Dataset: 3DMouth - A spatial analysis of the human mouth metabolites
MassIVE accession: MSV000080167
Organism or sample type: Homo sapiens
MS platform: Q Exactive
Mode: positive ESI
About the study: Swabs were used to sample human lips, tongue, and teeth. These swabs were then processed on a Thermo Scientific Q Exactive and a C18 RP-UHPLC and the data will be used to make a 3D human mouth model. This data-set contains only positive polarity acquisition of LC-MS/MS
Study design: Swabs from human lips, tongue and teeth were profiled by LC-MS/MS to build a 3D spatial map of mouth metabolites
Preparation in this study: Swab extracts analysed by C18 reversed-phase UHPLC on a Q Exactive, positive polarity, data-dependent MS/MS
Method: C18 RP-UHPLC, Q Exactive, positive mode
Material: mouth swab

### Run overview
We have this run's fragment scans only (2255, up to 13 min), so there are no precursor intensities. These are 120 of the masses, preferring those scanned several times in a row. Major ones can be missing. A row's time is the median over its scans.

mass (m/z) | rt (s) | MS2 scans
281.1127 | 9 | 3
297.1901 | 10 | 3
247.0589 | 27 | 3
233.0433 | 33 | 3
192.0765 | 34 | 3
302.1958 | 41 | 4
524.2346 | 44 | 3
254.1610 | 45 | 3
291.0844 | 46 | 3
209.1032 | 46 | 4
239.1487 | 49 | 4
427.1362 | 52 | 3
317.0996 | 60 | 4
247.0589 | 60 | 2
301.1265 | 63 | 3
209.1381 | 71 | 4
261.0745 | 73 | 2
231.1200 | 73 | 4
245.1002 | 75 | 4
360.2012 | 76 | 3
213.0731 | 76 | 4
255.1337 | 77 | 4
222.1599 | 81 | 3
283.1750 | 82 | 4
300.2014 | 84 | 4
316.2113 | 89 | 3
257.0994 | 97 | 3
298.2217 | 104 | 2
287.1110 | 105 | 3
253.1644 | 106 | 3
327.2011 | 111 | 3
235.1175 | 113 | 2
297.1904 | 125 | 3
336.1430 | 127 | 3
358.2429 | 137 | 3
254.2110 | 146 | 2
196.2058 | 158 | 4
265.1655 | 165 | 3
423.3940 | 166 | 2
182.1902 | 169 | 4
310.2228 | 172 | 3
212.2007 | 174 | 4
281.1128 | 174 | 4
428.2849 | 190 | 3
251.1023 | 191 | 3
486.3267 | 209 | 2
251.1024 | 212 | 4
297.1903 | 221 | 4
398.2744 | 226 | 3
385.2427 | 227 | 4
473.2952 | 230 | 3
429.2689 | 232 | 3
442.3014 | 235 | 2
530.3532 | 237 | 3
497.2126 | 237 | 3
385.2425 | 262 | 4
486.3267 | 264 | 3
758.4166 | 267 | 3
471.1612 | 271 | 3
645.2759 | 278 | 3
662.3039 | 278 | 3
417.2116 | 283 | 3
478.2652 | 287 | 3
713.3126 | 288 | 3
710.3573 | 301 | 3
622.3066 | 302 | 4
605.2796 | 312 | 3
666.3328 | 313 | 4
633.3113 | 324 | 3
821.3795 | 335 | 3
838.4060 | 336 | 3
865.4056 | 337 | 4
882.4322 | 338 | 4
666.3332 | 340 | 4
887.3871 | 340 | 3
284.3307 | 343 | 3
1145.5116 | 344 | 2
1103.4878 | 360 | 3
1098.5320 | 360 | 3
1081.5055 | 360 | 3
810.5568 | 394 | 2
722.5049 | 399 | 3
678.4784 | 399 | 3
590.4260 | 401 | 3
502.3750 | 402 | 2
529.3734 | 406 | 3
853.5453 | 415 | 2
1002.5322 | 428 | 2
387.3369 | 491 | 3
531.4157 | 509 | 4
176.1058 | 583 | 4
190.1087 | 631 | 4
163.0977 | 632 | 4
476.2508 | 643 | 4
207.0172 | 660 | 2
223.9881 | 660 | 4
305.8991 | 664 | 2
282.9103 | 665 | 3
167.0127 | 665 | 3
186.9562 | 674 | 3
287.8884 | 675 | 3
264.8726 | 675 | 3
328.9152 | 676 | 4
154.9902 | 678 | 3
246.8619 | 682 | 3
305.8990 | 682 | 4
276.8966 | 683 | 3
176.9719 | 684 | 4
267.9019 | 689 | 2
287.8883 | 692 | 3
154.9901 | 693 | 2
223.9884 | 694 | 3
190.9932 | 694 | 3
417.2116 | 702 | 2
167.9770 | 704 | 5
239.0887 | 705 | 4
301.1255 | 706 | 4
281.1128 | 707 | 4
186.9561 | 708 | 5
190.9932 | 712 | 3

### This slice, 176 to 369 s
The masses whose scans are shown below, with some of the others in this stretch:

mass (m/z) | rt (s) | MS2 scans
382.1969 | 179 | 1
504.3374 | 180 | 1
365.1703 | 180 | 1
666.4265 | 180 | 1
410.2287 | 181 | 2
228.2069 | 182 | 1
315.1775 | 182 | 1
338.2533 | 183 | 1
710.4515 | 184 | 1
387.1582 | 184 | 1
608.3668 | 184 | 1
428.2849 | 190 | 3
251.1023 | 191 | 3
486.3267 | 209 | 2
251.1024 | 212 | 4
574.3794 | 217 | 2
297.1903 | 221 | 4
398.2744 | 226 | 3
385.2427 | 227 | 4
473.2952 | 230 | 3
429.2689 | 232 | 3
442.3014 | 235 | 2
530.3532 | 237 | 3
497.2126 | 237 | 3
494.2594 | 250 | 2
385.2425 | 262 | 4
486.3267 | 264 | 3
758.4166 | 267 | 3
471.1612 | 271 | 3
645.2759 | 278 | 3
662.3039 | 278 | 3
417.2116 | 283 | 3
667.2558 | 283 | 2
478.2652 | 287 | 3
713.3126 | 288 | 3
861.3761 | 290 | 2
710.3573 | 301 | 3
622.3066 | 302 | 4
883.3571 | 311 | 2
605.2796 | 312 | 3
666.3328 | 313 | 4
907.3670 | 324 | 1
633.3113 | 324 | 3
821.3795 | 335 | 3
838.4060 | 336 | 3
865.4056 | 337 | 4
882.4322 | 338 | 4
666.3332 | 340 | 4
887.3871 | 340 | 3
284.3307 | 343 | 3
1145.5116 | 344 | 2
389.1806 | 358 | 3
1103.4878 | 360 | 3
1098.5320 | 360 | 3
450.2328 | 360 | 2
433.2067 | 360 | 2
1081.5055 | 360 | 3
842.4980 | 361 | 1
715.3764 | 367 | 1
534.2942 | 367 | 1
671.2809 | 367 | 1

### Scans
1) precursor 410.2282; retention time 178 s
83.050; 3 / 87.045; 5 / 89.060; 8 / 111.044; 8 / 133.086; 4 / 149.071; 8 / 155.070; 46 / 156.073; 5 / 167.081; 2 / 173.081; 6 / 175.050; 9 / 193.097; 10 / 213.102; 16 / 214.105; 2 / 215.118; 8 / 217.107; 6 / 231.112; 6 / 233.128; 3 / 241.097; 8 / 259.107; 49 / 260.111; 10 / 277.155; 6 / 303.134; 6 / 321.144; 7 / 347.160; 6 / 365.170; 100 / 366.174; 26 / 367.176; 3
Ion formula probably C20H32N3O6+. (p = 0.53).
Assigned peaks:
- m/z 365.170 C18H25N2O6+
- m/z 347.160 C18H23N2O5+
- m/z 321.144 C16H21N2O5+
- m/z 277.155 C15H21N2O3+
- m/z 231.112 C13H15N2O2+
- m/z 217.107 C10H17O5+
- m/z 215.118 C13H15N2O+
- m/z 213.102 C13H13N2O+
- m/z 193.097 C10H13N2O2+
- m/z 175.050 C9H7N2O2+
- m/z 149.071 C8H9N2O+
- m/z 111.044 C6H7O2+
- m/z 89.060 C4H9O2+
- m/z 87.045 C4H7O2+

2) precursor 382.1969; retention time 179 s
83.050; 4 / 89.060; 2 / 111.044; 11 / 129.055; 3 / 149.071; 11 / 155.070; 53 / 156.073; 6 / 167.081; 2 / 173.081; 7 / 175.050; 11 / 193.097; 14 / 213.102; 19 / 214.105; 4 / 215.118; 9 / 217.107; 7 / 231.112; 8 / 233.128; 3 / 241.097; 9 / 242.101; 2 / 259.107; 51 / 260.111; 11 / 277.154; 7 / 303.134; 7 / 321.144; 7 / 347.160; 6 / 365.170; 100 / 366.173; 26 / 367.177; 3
Ion formula probably C18H28N3O6+. This scan alone may not settle the call. (p = 0.71).
Assigned peaks:
- m/z 365.170 C18H25N2O6+
- m/z 347.160 C18H23N2O5+
- m/z 321.144 C16H21N2O5+
- m/z 303.134 C16H19N2O4+
- m/z 277.154 C15H21N2O3+
- m/z 231.112 C13H15N2O2+
- m/z 217.107 C10H17O5+
- m/z 215.118 C13H15N2O+
- m/z 193.097 C10H13N2O2+
- m/z 175.050 C9H7N2O2+
- m/z 149.071 C8H9N2O+
- m/z 111.044 C6H7O2+

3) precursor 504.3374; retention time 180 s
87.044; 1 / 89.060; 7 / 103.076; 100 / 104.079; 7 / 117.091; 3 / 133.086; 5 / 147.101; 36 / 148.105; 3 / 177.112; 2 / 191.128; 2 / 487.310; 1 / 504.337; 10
[M+NH4]+ of C22H46O11; best candidate, uncertain: COCCOCCOCCOCCOCCOCCOCCOCCOCCOCCOC. (p = 0.61). Class: Organooxygen compounds.
Assigned peaks:
- m/z 504.337 C22H50NO11+ precursor
- m/z 147.101 C7H15O3+
- m/z 103.076 C5H11O2+
- m/z 89.060 C4H9O2+
Ranked candidates for C22H46O11 [M+NH4]+:
- COCCOCCOCCOCCOCCOCCOCCOCCOCCOCCOC, p=0.61
- not listed, p=0.39

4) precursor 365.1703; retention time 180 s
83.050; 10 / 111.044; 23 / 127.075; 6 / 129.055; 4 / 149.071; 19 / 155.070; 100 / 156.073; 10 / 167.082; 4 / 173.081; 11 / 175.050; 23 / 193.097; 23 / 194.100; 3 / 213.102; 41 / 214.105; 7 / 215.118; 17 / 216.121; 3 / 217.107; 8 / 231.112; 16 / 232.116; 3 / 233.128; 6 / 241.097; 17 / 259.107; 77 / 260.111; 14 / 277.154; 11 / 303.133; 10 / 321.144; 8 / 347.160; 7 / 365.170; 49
C18H25N2O6+; most likely C18H24N2O6 as [M+H]+. No structure assigned. (p = 0.89).
Assigned peaks:
- m/z 365.170 C18H25N2O6+ precursor
- m/z 347.160 C18H23N2O5+
- m/z 321.144 C16H21N2O5+
- m/z 303.133 C16H19N2O4+
- m/z 277.154 C15H21N2O3+
- m/z 259.107 C14H15N2O3+
- m/z 233.128 C13H17N2O2+
- m/z 231.112 C13H15N2O2+
- m/z 217.107 C10H17O5+
- m/z 215.118 C13H15N2O+
- m/z 213.102 C13H13N2O+
- m/z 193.097 C10H13N2O2+
- m/z 175.050 C9H7N2O2+
- m/z 149.071 C8H9N2O+
- m/z 127.075 C7H11O2+
- m/z 111.044 C6H7O2+
- m/z 83.050 C5H7O+

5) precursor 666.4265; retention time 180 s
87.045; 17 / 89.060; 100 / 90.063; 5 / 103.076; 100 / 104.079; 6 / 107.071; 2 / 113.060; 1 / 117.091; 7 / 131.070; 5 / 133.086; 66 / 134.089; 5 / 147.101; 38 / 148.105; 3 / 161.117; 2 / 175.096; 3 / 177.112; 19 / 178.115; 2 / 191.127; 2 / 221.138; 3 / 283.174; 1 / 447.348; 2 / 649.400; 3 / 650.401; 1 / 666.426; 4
Likely COCCOCCOCCOCCOCCOCCOCCOCCOCCOCCOCCOCCOCCOCCO (C29H60O15, [M+NH4]+). (p = 0.72). Class: Organooxygen compounds.
Assigned peaks:
- m/z 666.426 C29H64NO15+ precursor
- m/z 177.112 C8H17O4+
- m/z 147.101 C7H15O3+
- m/z 131.070 C6H11O3+
- m/z 117.091 C6H13O2+
- m/z 103.076 C5H11O2+
- m/z 89.060 C4H9O2+
- m/z 87.045 C4H7O2+
Ranked candidates for C29H60O15 [M+NH4]+:
- COCCOCCOCCOCCOCCOCCOCCOCCOCCOCCOCCOCCOCCOCCO, p=0.72
- not listed, p=0.28

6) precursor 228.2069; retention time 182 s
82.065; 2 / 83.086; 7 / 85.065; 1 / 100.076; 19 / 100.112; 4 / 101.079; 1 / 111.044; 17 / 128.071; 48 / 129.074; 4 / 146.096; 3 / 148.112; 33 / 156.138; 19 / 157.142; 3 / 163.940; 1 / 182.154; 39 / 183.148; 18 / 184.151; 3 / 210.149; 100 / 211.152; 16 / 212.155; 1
Ion formula probably C12H26N3O+. This scan alone may not settle the call. Much of the strong signal is not assigned to this ion.

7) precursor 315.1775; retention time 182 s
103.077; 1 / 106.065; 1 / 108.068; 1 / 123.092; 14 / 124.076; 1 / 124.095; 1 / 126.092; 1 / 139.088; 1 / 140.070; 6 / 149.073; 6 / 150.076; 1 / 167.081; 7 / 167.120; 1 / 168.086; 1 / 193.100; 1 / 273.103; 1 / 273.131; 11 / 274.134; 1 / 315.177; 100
The ion is C14H28NaO6+. Another ion of the same compound would help confirm this.

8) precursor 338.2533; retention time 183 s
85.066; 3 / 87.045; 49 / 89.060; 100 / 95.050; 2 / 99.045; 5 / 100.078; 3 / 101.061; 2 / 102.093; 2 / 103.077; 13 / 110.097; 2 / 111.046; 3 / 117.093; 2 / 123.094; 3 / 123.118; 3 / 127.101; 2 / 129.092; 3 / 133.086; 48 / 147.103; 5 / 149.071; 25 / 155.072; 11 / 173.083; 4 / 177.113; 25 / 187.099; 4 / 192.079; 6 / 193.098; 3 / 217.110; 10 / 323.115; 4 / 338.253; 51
Ion formula probably C16H36NO6+. (p = 0.72).
Assigned peaks:
- m/z 338.253 C16H36NO6+ precursor
- m/z 177.113 C8H17O4+
- m/z 147.103 C7H15O3+
- m/z 103.077 C5H11O2+
- m/z 99.045 C5H7O2+
- m/z 89.060 C4H9O2+
- m/z 87.045 C4H7O2+

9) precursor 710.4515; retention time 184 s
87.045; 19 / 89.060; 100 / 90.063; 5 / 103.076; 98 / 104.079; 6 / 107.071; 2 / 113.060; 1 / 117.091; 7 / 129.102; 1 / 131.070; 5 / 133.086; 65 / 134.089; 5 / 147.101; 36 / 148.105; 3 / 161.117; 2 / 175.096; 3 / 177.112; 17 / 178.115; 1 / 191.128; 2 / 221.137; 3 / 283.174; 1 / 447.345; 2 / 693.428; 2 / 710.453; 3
[M+NH4]+ of C31H64O16; best candidate, uncertain: COCCOCCOCCOCCOCCOCCOCCOCCOCCOCCOCCOCCOCCOCCOCCO. (p = 0.62). Class: Organooxygen compounds.
Assigned peaks:
- m/z 710.453 C31H68NO16+ precursor
- m/z 177.112 C8H17O4+
- m/z 147.101 C7H15O3+
- m/z 131.070 C6H11O3+
- m/z 117.091 C6H13O2+
- m/z 103.076 C5H11O2+
- m/z 89.060 C4H9O2+
- m/z 87.045 C4H7O2+
Ranked candidates for C31H64O16 [M+NH4]+:
- COCCOCCOCCOCCOCCOCCOCCOCCOCCOCCOCCOCCOCCOCCOCCO, p=0.62
- not listed, p=0.38

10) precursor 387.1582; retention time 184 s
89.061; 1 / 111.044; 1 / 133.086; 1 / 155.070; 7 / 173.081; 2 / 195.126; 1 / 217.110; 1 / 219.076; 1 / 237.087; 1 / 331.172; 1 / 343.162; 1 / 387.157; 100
Ion formula probably C20H23N2O6+. (p = 0.63).
Assigned peaks:
- m/z 387.157 C20H23N2O6+ precursor
- m/z 343.162 C19H23N2O4+
- m/z 237.087 C11H13N2O4+
- m/z 219.076 C11H11N2O3+
- m/z 111.044 C6H7O2+
- m/z 89.061 C4H9O2+

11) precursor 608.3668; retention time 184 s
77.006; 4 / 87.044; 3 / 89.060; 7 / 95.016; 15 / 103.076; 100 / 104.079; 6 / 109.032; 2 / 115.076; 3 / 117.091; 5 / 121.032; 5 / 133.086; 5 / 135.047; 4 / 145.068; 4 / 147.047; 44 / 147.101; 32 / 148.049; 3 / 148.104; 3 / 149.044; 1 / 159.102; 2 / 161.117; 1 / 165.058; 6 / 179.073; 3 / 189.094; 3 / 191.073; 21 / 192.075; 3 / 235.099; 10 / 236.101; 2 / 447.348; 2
Ion formula probably C26H58NO12S+. (p = 0.85).
Assigned peaks:
- m/z 191.073 C8H15O3S+
- m/z 165.058 C6H13O3S+
- m/z 147.101 C7H15O3+
- m/z 147.047 C6H11O2S+
- m/z 121.032 C4H9O2S+
- m/z 117.091 C6H13O2+
- m/z 103.076 C5H11O2+
- m/z 95.016 C2H7O2S+
- m/z 89.060 C4H9O2+

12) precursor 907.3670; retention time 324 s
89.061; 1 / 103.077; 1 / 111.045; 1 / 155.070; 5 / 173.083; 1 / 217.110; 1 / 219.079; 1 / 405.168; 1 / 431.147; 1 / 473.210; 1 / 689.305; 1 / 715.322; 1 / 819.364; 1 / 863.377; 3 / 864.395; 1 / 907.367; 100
Losses from the precursor: CO2 to 863.377. Low-mass fragments fit 89.061 C4H9O2+.

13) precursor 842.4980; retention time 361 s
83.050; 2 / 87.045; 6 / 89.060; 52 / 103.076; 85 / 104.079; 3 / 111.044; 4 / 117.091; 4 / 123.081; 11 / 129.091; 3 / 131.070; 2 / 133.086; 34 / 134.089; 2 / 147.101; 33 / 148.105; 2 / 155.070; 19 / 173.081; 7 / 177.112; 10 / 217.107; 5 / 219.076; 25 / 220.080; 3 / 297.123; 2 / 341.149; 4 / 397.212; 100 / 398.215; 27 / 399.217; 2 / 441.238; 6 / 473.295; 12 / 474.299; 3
Low-mass fragments fit 89.060 C4H9O2+, 87.045 C4H7O2+. Possible markers: 89.060 (polyethylene glycol unit).

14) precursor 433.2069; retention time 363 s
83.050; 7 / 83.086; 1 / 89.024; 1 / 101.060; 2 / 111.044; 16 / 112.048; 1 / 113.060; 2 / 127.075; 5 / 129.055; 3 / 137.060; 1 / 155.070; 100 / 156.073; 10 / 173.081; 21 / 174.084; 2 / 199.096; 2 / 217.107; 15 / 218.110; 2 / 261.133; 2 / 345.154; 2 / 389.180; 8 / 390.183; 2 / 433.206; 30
[M+H]+ of C20H32O10; best candidate, uncertain: 1,4,7,14,17,20-hexaoxacyclohexacosane-8,13,21,26-tetrone, O=C1CCCCC(=O)OCCOCCOC(=O)CCCCC(=O)OCCOCCO1. (p = 0.67). Class: Carboxylic acids and derivatives.
Assigned peaks:
- m/z 433.206 C20H33O10+ precursor
- m/z 389.180 C18H29O9+
- m/z 217.107 C10H17O5+
- m/z 127.075 C7H11O2+
- m/z 111.044 C6H7O2+
- m/z 83.050 C5H7O+
Ranked candidates for C20H32O10 [M+H]+:
- 1,4,7,14,17,20-hexaoxacyclohexacosane-8,13,21,26-tetrone, O=C1CCCCC(=O)OCCOCCOC(=O)CCCCC(=O)OCCOCCO1, p=0.67
- not listed, p=0.33

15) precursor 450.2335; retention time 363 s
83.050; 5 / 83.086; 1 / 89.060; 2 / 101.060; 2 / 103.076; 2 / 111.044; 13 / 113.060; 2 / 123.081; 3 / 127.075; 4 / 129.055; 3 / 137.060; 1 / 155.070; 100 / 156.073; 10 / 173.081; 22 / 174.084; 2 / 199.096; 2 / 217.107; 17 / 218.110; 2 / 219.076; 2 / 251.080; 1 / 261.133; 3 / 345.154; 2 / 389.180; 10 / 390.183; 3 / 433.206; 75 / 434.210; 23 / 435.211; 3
Likely 1,4,7,14,17,20-hexaoxacyclohexacosane-8,13,21,26-tetrone, O=C1CCCCC(=O)OCCOCCOC(=O)CCCCC(=O)OCCOCCO1 (C20H32O10, [M+NH4]+). (p = 0.74). Class: Carboxylic acids and derivatives.
Assigned peaks:
- m/z 433.206 C20H33O10+
- m/z 389.180 C18H29O9+
- m/z 217.107 C10H17O5+
- m/z 111.044 C6H7O2+
- m/z 83.050 C5H7O+
Ranked candidates for C20H32O10 [M+NH4]+:
- 1,4,7,14,17,20-hexaoxacyclohexacosane-8,13,21,26-tetrone, O=C1CCCCC(=O)OCCOCCOC(=O)CCCCC(=O)OCCOCCO1, p=0.74
- not listed, p=0.26

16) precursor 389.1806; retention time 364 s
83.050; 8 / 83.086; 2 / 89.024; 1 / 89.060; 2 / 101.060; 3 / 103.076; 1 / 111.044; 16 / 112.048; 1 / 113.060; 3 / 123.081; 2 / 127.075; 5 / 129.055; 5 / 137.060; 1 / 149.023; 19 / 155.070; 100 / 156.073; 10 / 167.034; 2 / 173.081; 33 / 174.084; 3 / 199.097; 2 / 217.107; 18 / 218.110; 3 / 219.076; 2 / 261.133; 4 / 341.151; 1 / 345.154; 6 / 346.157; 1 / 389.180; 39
[M+H]+ of C18H28O9; best candidate, uncertain: 1,4,7,14,17-pentaoxacyclotricosane-8,13,18,23-tetrone, O=C1CCCCC(=O)OCCOC(=O)CCCCC(=O)OCCOCCO1. (p = 0.65).
Assigned peaks:
- m/z 389.180 C18H29O9+ precursor
- m/z 345.154 C16H25O8+
- m/z 261.133 C12H21O6+
- m/z 217.107 C10H17O5+
- m/z 149.023 C8H5O3+
- m/z 129.055 C6H9O3+
- m/z 127.075 C7H11O2+
- m/z 111.044 C6H7O2+
- m/z 83.050 C5H7O+
Ranked candidates for C18H28O9 [M+H]+:
- 1,4,7,14,17-pentaoxacyclotricosane-8,13,18,23-tetrone, O=C1CCCCC(=O)OCCOC(=O)CCCCC(=O)OCCOCCO1, p=0.65
- not listed, p=0.35

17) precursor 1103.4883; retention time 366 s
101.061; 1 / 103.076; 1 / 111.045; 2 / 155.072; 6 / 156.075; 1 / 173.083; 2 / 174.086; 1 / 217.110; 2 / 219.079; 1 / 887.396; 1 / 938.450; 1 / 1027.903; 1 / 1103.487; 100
Ion formula probably C52H79O25+. This scan alone may not settle the call. (p = 0.74).
Assigned peaks:
- m/z 1103.487 C52H79O25+ precursor
- m/z 219.079 C16H11O+
- m/z 217.110 C10H17O5+
- m/z 111.045 C6H7O2+
- m/z 103.076 C5H11O2+
- m/z 101.061 C5H9O2+
Ranked candidates for C52H78O25 [M+H]+:
- COCC1OC(OC2C(COCc3ccccc3)OC(C)C(OC)C2OC)C(OC)C(OC)C1OC1OC(CO)C(OC2OC(CO)C(OC3OC4COC(c5ccccc5)OC4C(O)C3O)C(O)C2O)C(OC)C1OC, p=0.11
- not listed, p=0.89

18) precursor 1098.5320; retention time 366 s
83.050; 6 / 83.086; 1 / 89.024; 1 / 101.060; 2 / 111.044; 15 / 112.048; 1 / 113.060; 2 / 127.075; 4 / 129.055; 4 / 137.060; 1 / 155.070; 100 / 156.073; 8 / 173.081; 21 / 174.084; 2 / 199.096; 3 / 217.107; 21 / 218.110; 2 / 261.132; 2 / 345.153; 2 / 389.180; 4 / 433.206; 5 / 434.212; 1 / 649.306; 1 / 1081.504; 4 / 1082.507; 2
C50H84NO25+; most likely C50H80O25 as [M+NH4]+. No structure assigned. (p = 0.75).
Assigned peaks:
- m/z 217.107 C10H17O5+
- m/z 111.044 C6H7O2+
- m/z 83.050 C5H7O+

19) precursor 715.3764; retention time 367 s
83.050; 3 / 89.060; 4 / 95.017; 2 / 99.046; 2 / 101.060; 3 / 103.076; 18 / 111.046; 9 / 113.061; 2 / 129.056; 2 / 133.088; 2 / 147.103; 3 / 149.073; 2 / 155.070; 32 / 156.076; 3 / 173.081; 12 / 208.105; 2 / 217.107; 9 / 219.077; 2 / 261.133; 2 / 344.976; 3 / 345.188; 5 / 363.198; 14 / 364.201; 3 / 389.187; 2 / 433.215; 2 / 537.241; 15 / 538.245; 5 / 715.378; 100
Low-mass fragments fit 89.060 C4H9O2+. Candidate ion formulas, none certain: C32H59O17+ 0.48.

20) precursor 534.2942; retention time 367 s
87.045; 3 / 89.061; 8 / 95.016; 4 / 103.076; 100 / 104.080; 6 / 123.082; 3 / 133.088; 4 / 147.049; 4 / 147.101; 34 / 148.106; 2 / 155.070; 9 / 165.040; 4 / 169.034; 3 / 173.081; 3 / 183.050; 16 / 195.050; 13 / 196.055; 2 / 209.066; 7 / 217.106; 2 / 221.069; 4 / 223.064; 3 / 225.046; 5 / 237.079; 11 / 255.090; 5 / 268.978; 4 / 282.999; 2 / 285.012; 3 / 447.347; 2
Ion formula probably C22H48NO11S+. This scan alone may not settle the call. (p = 0.71).
Assigned peaks:
- m/z 183.050 C5H11O7+
- m/z 147.101 C7H15O3+
- m/z 147.049 C6H11O2S+
- m/z 103.076 C5H11O2+
- m/z 89.061 C4H9O2+

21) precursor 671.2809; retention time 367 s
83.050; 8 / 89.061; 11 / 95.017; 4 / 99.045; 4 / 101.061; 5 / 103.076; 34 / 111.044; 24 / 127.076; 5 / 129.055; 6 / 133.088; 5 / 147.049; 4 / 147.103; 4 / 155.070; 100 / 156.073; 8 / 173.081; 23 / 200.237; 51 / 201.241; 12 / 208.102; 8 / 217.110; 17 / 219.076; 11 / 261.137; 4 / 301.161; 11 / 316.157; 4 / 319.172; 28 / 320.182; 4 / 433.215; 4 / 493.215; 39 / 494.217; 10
C30H48NaO15+; most likely C30H48O15 as [M+Na]+. No structure assigned. (p = 0.83). Class: Carboxylic acids and derivatives. Another ion of the same compound would help confirm this.
Assigned peaks:
- m/z 129.055 C6H9O3+
- m/z 127.076 C7H11O2+
- m/z 111.044 C6H7O2+
- m/z 103.076 C5H11O2+
- m/z 101.061 C5H9O2+
- m/z 89.061 C4H9O2+
- m/z 83.050 C5H7O+

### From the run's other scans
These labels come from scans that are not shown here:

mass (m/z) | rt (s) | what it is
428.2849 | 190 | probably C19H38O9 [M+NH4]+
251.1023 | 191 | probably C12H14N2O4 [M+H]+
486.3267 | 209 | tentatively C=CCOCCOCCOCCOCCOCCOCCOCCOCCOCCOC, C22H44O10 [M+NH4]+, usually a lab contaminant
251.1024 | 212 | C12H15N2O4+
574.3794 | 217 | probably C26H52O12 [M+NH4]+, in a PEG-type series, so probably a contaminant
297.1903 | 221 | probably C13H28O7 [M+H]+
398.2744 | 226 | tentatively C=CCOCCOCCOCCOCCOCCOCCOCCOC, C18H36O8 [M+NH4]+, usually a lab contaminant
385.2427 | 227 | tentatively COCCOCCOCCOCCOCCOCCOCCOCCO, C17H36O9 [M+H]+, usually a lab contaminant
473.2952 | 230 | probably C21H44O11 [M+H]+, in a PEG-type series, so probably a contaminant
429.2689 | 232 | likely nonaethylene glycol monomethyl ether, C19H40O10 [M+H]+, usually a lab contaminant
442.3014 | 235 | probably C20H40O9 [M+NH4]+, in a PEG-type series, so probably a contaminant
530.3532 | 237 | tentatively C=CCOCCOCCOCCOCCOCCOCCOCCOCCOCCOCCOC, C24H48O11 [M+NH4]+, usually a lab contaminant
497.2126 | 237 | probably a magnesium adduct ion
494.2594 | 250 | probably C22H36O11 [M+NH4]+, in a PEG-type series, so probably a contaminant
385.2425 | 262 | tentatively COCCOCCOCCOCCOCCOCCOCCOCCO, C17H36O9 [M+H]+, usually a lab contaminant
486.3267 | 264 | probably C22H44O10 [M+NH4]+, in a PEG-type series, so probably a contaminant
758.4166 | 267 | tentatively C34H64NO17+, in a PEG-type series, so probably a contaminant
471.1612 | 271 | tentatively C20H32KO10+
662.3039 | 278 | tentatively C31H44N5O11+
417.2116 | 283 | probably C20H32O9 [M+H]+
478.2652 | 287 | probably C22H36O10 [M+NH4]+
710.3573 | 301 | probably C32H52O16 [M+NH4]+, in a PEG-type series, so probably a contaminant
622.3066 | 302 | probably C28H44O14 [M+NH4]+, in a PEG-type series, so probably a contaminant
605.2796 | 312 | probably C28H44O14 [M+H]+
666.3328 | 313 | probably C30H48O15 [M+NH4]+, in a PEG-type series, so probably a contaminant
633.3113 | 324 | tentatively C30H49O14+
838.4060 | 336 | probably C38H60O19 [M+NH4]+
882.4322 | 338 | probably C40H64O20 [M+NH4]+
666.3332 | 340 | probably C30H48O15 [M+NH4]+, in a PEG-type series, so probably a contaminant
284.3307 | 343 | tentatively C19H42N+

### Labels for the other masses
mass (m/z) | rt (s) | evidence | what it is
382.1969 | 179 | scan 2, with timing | probably [M+NH4]+ of the molecule that gives 365.1703 (C18H24N2O6)
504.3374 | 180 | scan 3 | tentatively COCCOCCOCCOCCOCCOCCOCCOCCOCCOCCOC, C22H46O11 [M+NH4]+, usually a lab contaminant
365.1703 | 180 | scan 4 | probably C18H24N2O6 [M+H]+
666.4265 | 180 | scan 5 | likely COCCOCCOCCOCCOCCOCCOCCOCCOCCOCCOCCOCCOCCOCCO, C29H60O15 [M+NH4]+, usually a lab contaminant
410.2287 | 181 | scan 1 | tentatively C20H32N3O6+
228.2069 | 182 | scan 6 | tentatively C12H26N3O+ (the spectrum may be mixed)
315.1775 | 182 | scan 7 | probably C14H28NaO6+
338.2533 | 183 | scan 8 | tentatively C16H36NO6+, in a PEG-type series, so probably a contaminant
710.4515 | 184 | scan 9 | tentatively COCCOCCOCCOCCOCCOCCOCCOCCOCCOCCOCCOCCOCCOCCOCCO, C31H64O16 [M+NH4]+, usually a lab contaminant
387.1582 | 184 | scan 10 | tentatively C20H23N2O6+
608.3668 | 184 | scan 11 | tentatively C26H58NO12S+
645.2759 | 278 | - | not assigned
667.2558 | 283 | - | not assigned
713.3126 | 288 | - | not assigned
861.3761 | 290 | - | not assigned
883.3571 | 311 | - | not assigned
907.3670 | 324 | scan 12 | not assigned
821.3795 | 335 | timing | probably [M+H]+ of the molecule that gives 838.4060 (C38H60O19)
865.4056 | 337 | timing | probably [M+H]+ of the molecule that gives 882.4322 (C40H64O20)
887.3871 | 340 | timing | probably [M+Na]+ of the molecule that gives 882.4322 (C40H64O20)
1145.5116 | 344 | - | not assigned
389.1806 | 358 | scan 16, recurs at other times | tentatively 1,4,7,14,17-pentaoxacyclotricosane-8,13,18,23-tetrone, C18H28O9 [M+H]+, usually a lab contaminant (perhaps background, or a peak's tail)
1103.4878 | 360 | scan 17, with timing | tentatively C52H79O25+, though it may just be [M+Na]+ of the molecule that gives 1098.5320 (C50H80O25)
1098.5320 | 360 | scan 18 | probably C50H80O25 [M+NH4]+
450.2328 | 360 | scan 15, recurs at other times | likely 1,4,7,14,17,20-hexaoxacyclohexacosane-8,13,21,26-tetrone, C20H32O10 [M+NH4]+, usually a lab contaminant (perhaps background, or a peak's tail)
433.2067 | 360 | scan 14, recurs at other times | tentatively 1,4,7,14,17,20-hexaoxacyclohexacosane-8,13,21,26-tetrone, C20H32O10 [M+H]+, usually a lab contaminant (perhaps background, or a peak's tail)
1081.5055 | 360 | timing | probably [M+H]+ of the molecule that gives 1098.5320 (C50H80O25)
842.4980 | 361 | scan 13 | not assigned
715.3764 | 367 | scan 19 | not assigned
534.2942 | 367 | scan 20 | tentatively C22H48NO11S+
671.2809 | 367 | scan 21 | probably C30H48O15 [M+Na]+

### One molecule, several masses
- At 180 s, 2 masses probably come from one molecule, C18H24N2O6: 365.1703 [M+H]+ and 382.1969 [M+NH4]+.
- At 336 s, 2 masses probably come from one molecule, C38H60O19: 838.4060 [M+NH4]+ and 821.3795 [M+H]+.
- At 338 s, 3 masses probably come from one molecule, C40H64O20: 882.4322 [M+NH4]+, 865.4056 [M+H]+ and 887.3871 [M+Na]+.
- At 360 s, 2 masses probably come from one molecule, C50H80O25: 1098.5320 [M+NH4]+ and 1081.5055 [M+H]+.